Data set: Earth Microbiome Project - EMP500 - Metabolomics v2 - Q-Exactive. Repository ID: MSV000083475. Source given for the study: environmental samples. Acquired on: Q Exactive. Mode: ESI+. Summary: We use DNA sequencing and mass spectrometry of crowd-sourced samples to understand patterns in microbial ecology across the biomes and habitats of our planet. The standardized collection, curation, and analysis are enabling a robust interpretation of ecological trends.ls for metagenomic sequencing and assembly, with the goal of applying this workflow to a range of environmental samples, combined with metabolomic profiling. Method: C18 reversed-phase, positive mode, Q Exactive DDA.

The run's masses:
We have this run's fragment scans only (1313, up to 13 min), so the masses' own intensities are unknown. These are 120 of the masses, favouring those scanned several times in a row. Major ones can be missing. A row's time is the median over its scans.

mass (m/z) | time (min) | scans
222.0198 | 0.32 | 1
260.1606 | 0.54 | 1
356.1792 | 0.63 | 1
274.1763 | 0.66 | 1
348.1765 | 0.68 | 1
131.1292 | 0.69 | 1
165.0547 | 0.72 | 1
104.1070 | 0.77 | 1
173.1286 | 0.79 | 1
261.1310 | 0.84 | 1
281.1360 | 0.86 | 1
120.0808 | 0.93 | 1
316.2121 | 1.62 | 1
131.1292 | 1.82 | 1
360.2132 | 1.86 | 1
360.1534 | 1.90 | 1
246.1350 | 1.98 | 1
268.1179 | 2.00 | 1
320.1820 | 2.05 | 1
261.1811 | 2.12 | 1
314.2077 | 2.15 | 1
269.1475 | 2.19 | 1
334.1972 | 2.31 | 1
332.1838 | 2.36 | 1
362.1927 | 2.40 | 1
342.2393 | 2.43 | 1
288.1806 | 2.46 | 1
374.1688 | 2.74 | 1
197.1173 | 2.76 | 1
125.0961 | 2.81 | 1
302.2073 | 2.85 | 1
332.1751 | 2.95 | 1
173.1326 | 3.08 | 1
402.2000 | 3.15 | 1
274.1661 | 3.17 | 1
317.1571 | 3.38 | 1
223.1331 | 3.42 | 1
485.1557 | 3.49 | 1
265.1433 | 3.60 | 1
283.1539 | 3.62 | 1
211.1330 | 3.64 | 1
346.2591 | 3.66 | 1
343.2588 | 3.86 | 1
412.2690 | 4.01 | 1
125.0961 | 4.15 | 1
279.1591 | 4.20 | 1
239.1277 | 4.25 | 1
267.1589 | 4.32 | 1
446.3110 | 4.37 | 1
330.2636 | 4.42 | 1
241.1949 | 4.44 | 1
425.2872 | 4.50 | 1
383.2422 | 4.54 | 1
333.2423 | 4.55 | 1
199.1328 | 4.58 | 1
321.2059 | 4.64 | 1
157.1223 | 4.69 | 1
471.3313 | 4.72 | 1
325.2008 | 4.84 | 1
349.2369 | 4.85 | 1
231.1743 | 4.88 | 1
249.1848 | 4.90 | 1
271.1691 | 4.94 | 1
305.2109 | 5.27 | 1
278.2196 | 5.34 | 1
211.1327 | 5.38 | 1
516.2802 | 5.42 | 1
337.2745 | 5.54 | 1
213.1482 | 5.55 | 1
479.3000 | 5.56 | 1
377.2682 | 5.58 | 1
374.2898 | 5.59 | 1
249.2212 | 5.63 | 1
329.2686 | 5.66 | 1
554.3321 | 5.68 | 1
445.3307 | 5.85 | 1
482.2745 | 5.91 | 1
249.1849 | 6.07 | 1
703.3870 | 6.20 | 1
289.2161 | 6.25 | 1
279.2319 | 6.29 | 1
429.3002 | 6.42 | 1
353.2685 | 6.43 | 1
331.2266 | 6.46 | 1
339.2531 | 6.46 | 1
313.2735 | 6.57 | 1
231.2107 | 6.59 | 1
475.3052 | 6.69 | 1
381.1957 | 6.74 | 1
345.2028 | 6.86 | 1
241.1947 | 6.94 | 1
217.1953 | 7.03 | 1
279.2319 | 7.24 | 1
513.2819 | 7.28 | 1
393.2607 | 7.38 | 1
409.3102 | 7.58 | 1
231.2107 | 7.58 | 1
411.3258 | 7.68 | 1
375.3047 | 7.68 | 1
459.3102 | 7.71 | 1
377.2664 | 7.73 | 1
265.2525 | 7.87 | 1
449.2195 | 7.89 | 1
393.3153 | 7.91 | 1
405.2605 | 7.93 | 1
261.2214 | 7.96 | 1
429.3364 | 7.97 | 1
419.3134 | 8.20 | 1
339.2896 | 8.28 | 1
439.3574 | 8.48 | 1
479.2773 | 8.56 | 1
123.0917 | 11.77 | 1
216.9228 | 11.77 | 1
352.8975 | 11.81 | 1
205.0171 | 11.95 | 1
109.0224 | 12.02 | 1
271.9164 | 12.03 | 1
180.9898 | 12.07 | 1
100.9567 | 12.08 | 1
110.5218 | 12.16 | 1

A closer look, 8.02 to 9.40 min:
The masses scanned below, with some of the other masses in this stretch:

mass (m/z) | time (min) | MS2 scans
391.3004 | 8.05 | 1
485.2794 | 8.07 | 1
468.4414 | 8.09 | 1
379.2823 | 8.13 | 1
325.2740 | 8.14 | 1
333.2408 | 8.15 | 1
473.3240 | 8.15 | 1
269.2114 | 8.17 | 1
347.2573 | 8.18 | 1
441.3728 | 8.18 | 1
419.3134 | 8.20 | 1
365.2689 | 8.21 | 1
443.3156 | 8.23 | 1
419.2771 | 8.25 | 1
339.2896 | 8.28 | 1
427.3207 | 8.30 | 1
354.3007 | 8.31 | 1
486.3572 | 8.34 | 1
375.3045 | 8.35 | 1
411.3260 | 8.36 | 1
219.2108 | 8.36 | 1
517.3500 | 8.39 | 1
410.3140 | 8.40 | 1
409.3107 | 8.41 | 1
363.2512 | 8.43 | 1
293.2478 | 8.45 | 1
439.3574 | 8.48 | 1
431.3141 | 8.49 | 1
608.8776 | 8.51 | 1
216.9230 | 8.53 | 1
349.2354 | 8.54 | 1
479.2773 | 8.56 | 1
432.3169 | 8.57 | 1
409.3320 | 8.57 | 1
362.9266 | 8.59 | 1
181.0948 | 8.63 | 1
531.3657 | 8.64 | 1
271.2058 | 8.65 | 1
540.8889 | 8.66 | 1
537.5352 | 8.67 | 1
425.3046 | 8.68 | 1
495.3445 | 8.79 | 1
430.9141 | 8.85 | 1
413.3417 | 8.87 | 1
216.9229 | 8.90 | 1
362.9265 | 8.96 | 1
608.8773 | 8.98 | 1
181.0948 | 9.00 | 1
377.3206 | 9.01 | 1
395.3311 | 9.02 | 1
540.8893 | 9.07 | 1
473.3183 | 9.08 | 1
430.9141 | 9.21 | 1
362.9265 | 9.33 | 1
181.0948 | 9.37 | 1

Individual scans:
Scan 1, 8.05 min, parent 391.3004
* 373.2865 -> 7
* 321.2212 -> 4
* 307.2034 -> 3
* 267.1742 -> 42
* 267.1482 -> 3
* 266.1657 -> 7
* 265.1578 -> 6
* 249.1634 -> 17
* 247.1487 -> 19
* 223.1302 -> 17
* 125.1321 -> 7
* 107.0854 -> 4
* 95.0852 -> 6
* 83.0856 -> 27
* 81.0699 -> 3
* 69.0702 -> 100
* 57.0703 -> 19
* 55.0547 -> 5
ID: Composition C28H39O+; not identified further. Confidence 0.97.
Annotated peaks: 55.0547 C4H7+ | 57.0703 C4H9+ | 69.0702 C5H9+ | 83.0856 C6H11+ | 95.0852 C7H11+ | 125.1321 C9H17+ | 247.1487 C19H19+ | 249.1634 C19H21+ | 265.1578 C19H21O+ | 267.1742 C19H23O+ | 321.2212 C23H29O+ loss of C5H10

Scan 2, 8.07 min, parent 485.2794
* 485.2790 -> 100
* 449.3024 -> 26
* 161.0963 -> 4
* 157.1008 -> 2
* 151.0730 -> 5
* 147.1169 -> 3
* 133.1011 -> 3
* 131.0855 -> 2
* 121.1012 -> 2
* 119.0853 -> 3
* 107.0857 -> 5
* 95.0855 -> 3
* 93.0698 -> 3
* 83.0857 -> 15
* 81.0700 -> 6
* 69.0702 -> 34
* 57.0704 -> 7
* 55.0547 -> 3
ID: C28H43ClNaO3+; most likely C28H43ClO3 as [M+Na]+. No structure assigned. Confidence 0.97. Class: Steroids and steroid derivatives.
Annotated peaks: 55.0547 C4H7+ | 57.0704 C4H9+ | 69.0702 C5H9+ | 81.0700 C6H9+ | 83.0857 C6H11+ | 93.0698 C7H9+ | 95.0855 C7H11+ | 107.0857 C8H11+ | 119.0853 C9H11+ | 131.0855 C10H11+ | 151.0730 C7H12NaO2+ | 157.1008 C12H13+ | 161.0963 C11H13O+ | 449.3024 C28H42NaO3+ loss of HCl | 485.2790 C28H43ClNaO3+ precursor
Ranked candidates for C28H43ClO3 [M+Na]+: Yonarasterol G, CC(C)C(C)C=CC(C)C1CCC2C3CC(Cl)C4(O)CC=CC(=O)C4(C)C3C(O)CC12C (19%) | not listed (81%)

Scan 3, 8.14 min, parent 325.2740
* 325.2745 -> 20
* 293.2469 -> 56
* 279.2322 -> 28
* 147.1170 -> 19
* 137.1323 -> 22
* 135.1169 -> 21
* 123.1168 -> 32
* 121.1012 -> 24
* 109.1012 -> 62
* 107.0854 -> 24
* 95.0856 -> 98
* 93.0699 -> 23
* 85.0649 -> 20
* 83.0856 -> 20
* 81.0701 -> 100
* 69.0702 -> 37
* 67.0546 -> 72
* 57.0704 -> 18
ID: Level 3: related to FA 18:3 ethyl ester, with +H2O (+18.0106 Da). 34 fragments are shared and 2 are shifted. Ion formula C20H37O3+. Most simply water added: a hydrated form, or a less dehydrated ion of the same compound, position undetermined. The scaffold is a hypothesis.
Annotated peaks: 57.0704 C4H9+ | 67.0546 C5H7+ | 69.0702 C5H9+ | 81.0701 C6H9+ | 83.0856 C6H11+ | 85.0649 C5H9O+ | 93.0699 C7H9+ | 95.0856 C7H11+ | 107.0854 C8H11+ | 109.1012 C8H13+ | 123.1168 C9H15+ | 137.1323 C10H17+ | 279.2322 C18H31O2+ loss of C2H6O | 325.2745 C20H37O3+ precursor

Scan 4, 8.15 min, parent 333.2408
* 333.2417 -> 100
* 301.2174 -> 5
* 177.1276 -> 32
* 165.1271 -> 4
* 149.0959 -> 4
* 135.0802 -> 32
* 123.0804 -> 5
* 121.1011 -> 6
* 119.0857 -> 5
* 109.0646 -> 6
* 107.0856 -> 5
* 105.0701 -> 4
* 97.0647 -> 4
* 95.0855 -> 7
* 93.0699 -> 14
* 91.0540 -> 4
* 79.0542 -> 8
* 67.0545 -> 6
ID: Composition C21H33O3+; not identified further. Confidence 0.99.
Annotated peaks: 67.0545 C5H7+ | 79.0542 C6H7+ | 91.0540 C7H7+ | 93.0699 C7H9+ | 95.0855 C7H11+ | 97.0647 C6H9O+ | 105.0701 C8H9+ | 107.0856 C8H11+ | 109.0646 C7H9O+ | 119.0857 C9H11+ | 123.0804 C8H11O+ | 135.0802 C9H11O+ | 149.0959 C10H13O+ | 165.1271 C11H17O+ | 177.1276 C12H17O+ | 333.2417 C21H33O3+ precursor

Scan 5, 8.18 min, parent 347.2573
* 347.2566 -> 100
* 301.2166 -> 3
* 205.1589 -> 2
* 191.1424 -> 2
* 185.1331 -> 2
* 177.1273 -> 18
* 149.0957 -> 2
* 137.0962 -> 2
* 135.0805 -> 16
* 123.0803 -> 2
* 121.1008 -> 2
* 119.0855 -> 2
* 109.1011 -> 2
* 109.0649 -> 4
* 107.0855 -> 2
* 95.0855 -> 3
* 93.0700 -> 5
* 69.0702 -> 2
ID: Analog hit: FA 18:4 ethyl ester | [M+H]+ | delta +42.0106 | +C2H2O. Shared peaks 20, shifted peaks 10. Likely C22H34O3, observed as [M+H]+. The scaffold is a hypothesis.
Annotated peaks: 69.0702 C5H9+ | 93.0700 C7H9+ | 95.0855 C7H11+ | 107.0855 C8H11+ | 109.0649 C7H9O+ | 109.1011 C8H13+ | 119.0855 C9H11+ | 123.0803 C8H11O+ | 135.0805 C9H11O+ | 137.0962 C9H13O+ | 149.0957 C10H13O+ | 177.1273 C12H17O+ | 185.1331 C14H17+ | 191.1424 C13H19O+ | 205.1589 C14H21O+ | 301.2166 C20H29O2+ loss of C2H6O | 347.2566 C22H35O3+ precursor

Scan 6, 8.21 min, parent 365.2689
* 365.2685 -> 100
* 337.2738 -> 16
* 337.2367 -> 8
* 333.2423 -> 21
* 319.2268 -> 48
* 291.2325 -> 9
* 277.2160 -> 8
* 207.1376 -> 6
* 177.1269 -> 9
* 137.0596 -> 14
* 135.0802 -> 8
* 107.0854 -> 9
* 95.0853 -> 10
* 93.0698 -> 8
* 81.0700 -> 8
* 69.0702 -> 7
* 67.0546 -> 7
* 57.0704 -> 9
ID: Composition C22H37O4+; not identified further. Confidence 0.98.
Annotated peaks: 57.0704 C4H9+ | 67.0546 C5H7+ | 69.0702 C5H9+ | 81.0700 C6H9+ | 93.0698 C7H9+ | 95.0853 C7H11+ | 107.0854 C8H11+ | 135.0802 C9H11O+ | 137.0596 C8H9O2+ | 177.1269 C12H17O+ | 207.1376 C13H19O2+ | 277.2160 C18H29O2+ loss of C4H8O2 | 291.2325 C19H31O2+ loss of C3H6O2 | 319.2268 C20H31O3+ loss of C2H6O | 333.2423 C21H33O3+ loss of CH4O | 337.2367 C20H33O4+ loss of C2H4 | 337.2738 C21H37O3+ loss of CO | 365.2685 C22H37O4+ precursor

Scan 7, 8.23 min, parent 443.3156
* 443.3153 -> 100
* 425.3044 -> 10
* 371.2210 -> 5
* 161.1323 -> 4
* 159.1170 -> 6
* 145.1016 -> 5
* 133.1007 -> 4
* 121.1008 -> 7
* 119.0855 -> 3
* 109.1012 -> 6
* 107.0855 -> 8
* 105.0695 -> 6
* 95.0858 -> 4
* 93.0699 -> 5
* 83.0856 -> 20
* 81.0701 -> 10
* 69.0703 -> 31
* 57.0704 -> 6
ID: Composition C28H43O4+; not identified further. Confidence 1.00.
Annotated peaks: 57.0704 C4H9+ | 69.0703 C5H9+ | 81.0701 C6H9+ | 83.0856 C6H11+ | 93.0699 C7H9+ | 95.0858 C7H11+ | 105.0695 C8H9+ | 107.0855 C8H11+ | 109.1012 C8H13+ | 119.0855 C9H11+ | 145.1016 C11H13+ | 159.1170 C12H15+ | 161.1323 C12H17+ | 371.2210 C23H31O4+ loss of C5H12 | 425.3044 C28H41O3+ loss of H2O | 443.3153 C28H43O4+ precursor

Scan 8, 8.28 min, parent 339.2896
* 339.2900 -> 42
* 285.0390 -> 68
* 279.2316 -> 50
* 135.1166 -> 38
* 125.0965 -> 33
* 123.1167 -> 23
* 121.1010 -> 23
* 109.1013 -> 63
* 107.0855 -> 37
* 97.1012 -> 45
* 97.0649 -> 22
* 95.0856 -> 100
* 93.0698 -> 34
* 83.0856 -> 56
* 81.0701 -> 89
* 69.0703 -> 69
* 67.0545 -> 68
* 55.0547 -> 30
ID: Composition C21H39O3+; not identified further. Confidence 1.00.
Annotated peaks: 55.0547 C4H7+ | 67.0545 C5H7+ | 69.0703 C5H9+ | 81.0701 C6H9+ | 83.0856 C6H11+ | 93.0698 C7H9+ | 95.0856 C7H11+ | 97.0649 C6H9O+ | 97.1012 C7H13+ | 107.0855 C8H11+ | 109.1013 C8H13+ | 123.1167 C9H15+ | 125.0965 C8H13O+ | 279.2316 C18H31O2+ loss of C3H8O | 339.2900 C21H39O3+ precursor

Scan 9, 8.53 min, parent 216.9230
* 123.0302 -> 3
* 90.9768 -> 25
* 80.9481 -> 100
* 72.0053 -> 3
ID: Reads as inorganic or metal-containing ion. Confidence 0.65.

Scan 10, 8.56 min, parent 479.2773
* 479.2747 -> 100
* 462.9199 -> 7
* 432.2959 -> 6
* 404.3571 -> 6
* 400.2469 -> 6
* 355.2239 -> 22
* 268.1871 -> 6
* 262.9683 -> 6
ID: Tentative composition C25H44KO6+. This ion alone may not settle the call.

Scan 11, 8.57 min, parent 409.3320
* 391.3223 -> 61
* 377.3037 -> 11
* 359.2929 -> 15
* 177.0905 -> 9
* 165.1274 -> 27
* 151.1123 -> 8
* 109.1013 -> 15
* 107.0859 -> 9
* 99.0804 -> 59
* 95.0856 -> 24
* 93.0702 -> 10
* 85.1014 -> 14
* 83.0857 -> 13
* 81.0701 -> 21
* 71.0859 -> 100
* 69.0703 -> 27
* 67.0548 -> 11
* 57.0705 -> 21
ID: Composition C25H45O4+; not identified further. Confidence 0.98.
Annotated peaks: 57.0705 C4H9+ | 67.0548 C5H7+ | 69.0703 C5H9+ | 71.0859 C5H11+ | 81.0701 C6H9+ | 83.0857 C6H11+ | 85.1014 C6H13+ | 93.0702 C7H9+ | 95.0856 C7H11+ | 99.0804 C6H11O+ | 107.0859 C8H11+ | 109.1013 C8H13+ | 151.1123 C10H15O+ | 165.1274 C11H17O+ | 177.0905 C11H13O2+

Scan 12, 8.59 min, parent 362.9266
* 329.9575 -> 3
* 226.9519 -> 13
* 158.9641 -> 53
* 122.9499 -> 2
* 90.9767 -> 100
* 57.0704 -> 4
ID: Reads as salt cluster ion. Confidence 0.94.

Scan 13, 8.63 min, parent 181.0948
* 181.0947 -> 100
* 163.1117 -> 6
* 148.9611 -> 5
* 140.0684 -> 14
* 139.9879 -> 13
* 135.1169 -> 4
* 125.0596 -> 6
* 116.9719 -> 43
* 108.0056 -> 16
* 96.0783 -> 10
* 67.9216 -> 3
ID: Tentative composition C7H14N2NaO2+.

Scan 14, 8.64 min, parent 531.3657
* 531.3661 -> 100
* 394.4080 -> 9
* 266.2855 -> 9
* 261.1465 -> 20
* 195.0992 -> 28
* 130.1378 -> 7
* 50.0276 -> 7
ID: Tentative composition C30H52NaO6+. Confidence 0.77.
Annotated peaks: 195.0992 C9H16NaO3+ | 261.1465 C14H22NaO3+ | 531.3661 C30H52NaO6+ precursor

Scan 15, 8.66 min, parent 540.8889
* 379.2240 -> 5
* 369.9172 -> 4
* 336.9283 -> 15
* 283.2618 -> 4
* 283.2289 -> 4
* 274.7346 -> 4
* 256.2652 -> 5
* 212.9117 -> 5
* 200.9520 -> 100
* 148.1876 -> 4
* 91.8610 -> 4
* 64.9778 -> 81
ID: Reads as inorganic or metal-containing ion. Confidence 0.80.

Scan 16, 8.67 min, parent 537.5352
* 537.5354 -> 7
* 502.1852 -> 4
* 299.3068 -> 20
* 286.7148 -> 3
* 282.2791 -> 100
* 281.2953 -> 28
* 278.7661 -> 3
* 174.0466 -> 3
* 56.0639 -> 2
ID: Likely N-[2-(hexadecanoylamino)ethyl]hexadecanamide, CCCCCCCCCCCCCCCC(=O)NCCNC(=O)CCCCCCCCCCCCCCC or a close isomer (C34H68N2O2, [M+H]+). Confidence 0.72. Class: Fatty Acyls.
Annotated peaks: 281.2953 C18H37N2+ | 282.2791 C18H36NO+ | 537.5354 C34H69N2O2+ precursor

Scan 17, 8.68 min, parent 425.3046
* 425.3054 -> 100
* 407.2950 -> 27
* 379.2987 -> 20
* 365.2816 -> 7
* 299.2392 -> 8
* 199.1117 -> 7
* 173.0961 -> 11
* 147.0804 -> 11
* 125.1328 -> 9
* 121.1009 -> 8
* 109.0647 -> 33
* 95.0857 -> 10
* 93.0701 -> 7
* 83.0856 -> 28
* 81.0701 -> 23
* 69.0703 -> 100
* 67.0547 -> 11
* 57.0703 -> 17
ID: Composition C28H41O3+; not identified further. This scan alone may not settle the call. Confidence 0.98.
Annotated peaks: 57.0703 C4H9+ | 67.0547 C5H7+ | 69.0703 C5H9+ | 81.0701 C6H9+ | 83.0856 C6H11+ | 93.0701 C7H9+ | 95.0857 C7H11+ | 109.0647 C7H9O+ | 125.1328 C9H17+ | 147.0804 C10H11O+ | 173.0961 C12H13O+ | 199.1117 C14H15O+ | 379.2987 C27H39O+ loss of CH2O2 | 407.2950 C28H39O2+ loss of H2O | 425.3054 C28H41O3+ precursor

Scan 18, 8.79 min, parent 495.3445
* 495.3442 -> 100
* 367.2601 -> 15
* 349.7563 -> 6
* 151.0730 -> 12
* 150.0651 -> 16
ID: Tentative composition C30H48NaO4+. Confidence 0.86.
Annotated peaks: 151.0730 C7H12NaO2+ | 367.2601 C23H36NaO2+ | 495.3442 C30H48NaO4+ precursor

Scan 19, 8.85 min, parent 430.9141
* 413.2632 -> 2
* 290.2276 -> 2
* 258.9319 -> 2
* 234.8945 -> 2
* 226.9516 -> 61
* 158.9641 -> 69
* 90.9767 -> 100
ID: Reads as salt cluster ion. Confidence 0.84.

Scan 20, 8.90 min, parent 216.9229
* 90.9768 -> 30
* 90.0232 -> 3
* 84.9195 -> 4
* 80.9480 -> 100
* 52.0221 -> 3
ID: Reads as inorganic or metal-containing ion. Confidence 0.65.

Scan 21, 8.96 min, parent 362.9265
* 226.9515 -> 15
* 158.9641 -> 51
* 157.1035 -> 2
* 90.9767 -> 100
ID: Reads as salt cluster ion. Confidence 0.94.

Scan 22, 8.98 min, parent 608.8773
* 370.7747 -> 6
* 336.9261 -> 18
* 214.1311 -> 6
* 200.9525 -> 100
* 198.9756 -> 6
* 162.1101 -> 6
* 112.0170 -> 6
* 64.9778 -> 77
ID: Reads as inorganic or metal-containing ion. Confidence 0.80.

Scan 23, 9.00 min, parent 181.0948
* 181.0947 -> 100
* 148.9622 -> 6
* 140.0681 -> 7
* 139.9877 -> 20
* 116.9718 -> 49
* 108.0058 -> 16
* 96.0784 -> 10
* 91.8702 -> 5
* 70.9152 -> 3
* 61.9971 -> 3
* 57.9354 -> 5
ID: Tentative composition C7H14N2NaO2+.

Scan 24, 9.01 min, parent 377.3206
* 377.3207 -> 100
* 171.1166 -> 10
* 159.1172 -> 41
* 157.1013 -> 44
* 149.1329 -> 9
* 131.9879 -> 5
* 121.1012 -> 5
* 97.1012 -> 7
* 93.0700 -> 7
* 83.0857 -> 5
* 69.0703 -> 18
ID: Tentative composition C28H41+. Confidence 0.79.
Annotated peaks: 69.0703 C5H9+ | 83.0857 C6H11+ | 93.0700 C7H9+ | 97.1012 C7H13+ | 149.1329 C11H17+ | 157.1013 C12H13+ | 159.1172 C12H15+ | 171.1166 C13H15+ | 377.3207 C28H41+ precursor
Ranked candidates for C28H44O2 [M+H-2H2O]+: CC(C)C(C)C=CC(C)C1CCC2C3=CC=C4CC(O)C(O)CC4(C)C3CCC21C (5%) | CC1=C(C=CC2=CCCC3(C)C2CCC3C(C)C=CC(C)C(C)C)CC(O)CC1O (5%) | not listed (90%)

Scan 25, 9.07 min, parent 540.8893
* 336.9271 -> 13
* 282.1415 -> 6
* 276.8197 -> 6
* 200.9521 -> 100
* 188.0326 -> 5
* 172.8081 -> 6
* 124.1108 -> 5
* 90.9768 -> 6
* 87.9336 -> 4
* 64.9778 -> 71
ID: Reads as inorganic or metal-containing ion. Confidence 0.80.

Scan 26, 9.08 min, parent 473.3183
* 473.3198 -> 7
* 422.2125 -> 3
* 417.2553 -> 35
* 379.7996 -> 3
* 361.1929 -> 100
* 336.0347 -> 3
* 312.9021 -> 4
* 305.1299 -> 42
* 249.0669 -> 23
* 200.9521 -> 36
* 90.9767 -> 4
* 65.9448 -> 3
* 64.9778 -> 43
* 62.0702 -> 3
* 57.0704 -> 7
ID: C29H46O3P+; most likely C29H45O3P as [M+H]+. No structure assigned. Confidence 0.86. Class: Benzene and substituted derivatives.
Annotated peaks: 57.0704 C4H9+ | 249.0669 C13H14O3P+ | 305.1299 C17H22O3P+ | 361.1929 C21H30O3P+ | 417.2553 C25H38O3P+ loss of C4H8 | 473.3198 C29H46O3P+ precursor
Ranked candidates for C29H45O3P [M+H]+: CC(C)(C)c1ccc(OP(C)(=O)Oc2ccc(C(C)(C)C)cc2C(C)(C)C)c(C(C)(C)C)c1 (25%) | bis(2,4-ditert-butylphenyl) methyl phosphite, COP(Oc1ccc(C(C)(C)C)cc1C(C)(C)C)Oc1ccc(C(C)(C)C)cc1C(C)(C)C (14%) | Cc1cc(C(C)(C)C)c(OP(O)Oc2ccc(C(C)(C)C)cc2C(C)(C)C)c(C(C)(C)C)c1 (11%) | not listed (50%)

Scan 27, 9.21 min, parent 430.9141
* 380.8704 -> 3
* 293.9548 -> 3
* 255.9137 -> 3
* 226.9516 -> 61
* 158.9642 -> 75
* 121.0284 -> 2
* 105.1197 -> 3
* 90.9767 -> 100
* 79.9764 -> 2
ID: Reads as salt cluster ion. Confidence 0.84.

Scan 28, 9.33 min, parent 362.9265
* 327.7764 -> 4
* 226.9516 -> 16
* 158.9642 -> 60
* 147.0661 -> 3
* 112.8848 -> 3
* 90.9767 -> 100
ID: Reads as salt cluster ion. Confidence 0.94.

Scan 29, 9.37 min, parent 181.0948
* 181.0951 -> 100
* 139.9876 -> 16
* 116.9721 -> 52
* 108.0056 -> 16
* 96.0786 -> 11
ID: Tentative composition C7H14N2NaO2+.

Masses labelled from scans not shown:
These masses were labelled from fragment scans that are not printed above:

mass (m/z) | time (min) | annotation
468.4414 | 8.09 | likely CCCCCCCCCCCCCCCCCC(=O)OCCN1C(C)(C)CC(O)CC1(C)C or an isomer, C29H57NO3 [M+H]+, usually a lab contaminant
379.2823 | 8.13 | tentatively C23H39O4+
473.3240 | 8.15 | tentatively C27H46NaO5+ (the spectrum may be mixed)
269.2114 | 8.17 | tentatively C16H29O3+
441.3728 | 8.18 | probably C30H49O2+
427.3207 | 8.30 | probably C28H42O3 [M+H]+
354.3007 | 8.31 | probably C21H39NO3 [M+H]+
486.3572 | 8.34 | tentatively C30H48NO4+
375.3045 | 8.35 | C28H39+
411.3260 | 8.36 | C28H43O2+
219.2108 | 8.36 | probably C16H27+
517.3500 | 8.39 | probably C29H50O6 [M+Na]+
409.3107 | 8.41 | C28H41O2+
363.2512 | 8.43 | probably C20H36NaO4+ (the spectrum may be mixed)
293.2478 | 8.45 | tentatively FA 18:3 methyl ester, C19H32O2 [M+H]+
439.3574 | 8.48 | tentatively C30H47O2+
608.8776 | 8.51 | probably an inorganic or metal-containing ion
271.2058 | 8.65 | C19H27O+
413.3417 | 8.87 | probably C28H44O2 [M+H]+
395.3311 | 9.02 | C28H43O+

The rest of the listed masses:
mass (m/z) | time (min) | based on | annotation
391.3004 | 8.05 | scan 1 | C28H39O+
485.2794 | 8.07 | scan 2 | probably C28H43ClO3 [M+Na]+
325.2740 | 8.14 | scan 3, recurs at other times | C20H37O3+ (perhaps background, or a peak's tail)
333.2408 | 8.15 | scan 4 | C21H33O3+
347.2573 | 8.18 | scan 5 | probably C22H34O3 [M+H]+
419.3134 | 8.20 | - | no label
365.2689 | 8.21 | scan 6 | C22H37O4+
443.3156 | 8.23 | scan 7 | C28H43O4+
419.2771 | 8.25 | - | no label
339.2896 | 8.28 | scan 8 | C21H39O3+
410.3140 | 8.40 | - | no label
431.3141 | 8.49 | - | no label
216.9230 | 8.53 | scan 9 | probably an inorganic or metal-containing ion
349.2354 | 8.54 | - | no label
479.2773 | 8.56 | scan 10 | tentatively C25H44KO6+
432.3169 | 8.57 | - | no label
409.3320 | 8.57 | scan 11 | C25H45O4+
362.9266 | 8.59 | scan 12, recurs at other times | probably a salt cluster ion (perhaps background, or a peak's tail)
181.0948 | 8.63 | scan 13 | tentatively C7H14N2NaO2+
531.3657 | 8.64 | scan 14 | tentatively C30H52NaO6+
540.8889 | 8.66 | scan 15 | probably an inorganic or metal-containing ion
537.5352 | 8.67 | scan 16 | likely N-[2-(hexadecanoylamino)ethyl]hexadecanamide or an isomer, C34H68N2O2 [M+H]+, usually a lab contaminant
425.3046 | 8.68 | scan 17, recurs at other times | probably C28H41O3+ (perhaps background, or a peak's tail)
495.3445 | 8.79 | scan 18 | tentatively C30H48NaO4+
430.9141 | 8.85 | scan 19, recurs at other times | probably a salt cluster ion (perhaps background, or a peak's tail)
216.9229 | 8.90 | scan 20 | probably an inorganic or metal-containing ion
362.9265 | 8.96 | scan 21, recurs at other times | probably a salt cluster ion (perhaps background, or a peak's tail)
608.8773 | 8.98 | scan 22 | probably an inorganic or metal-containing ion
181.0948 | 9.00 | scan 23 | tentatively C7H14N2NaO2+
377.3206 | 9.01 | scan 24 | tentatively C28H41+
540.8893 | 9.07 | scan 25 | probably an inorganic or metal-containing ion
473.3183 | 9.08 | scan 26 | probably C29H45O3P [M+H]+
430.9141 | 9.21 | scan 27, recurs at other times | probably a salt cluster ion (perhaps background, or a peak's tail)
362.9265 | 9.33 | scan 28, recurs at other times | probably a salt cluster ion (perhaps background, or a peak's tail)
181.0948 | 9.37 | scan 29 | tentatively C7H14N2NaO2+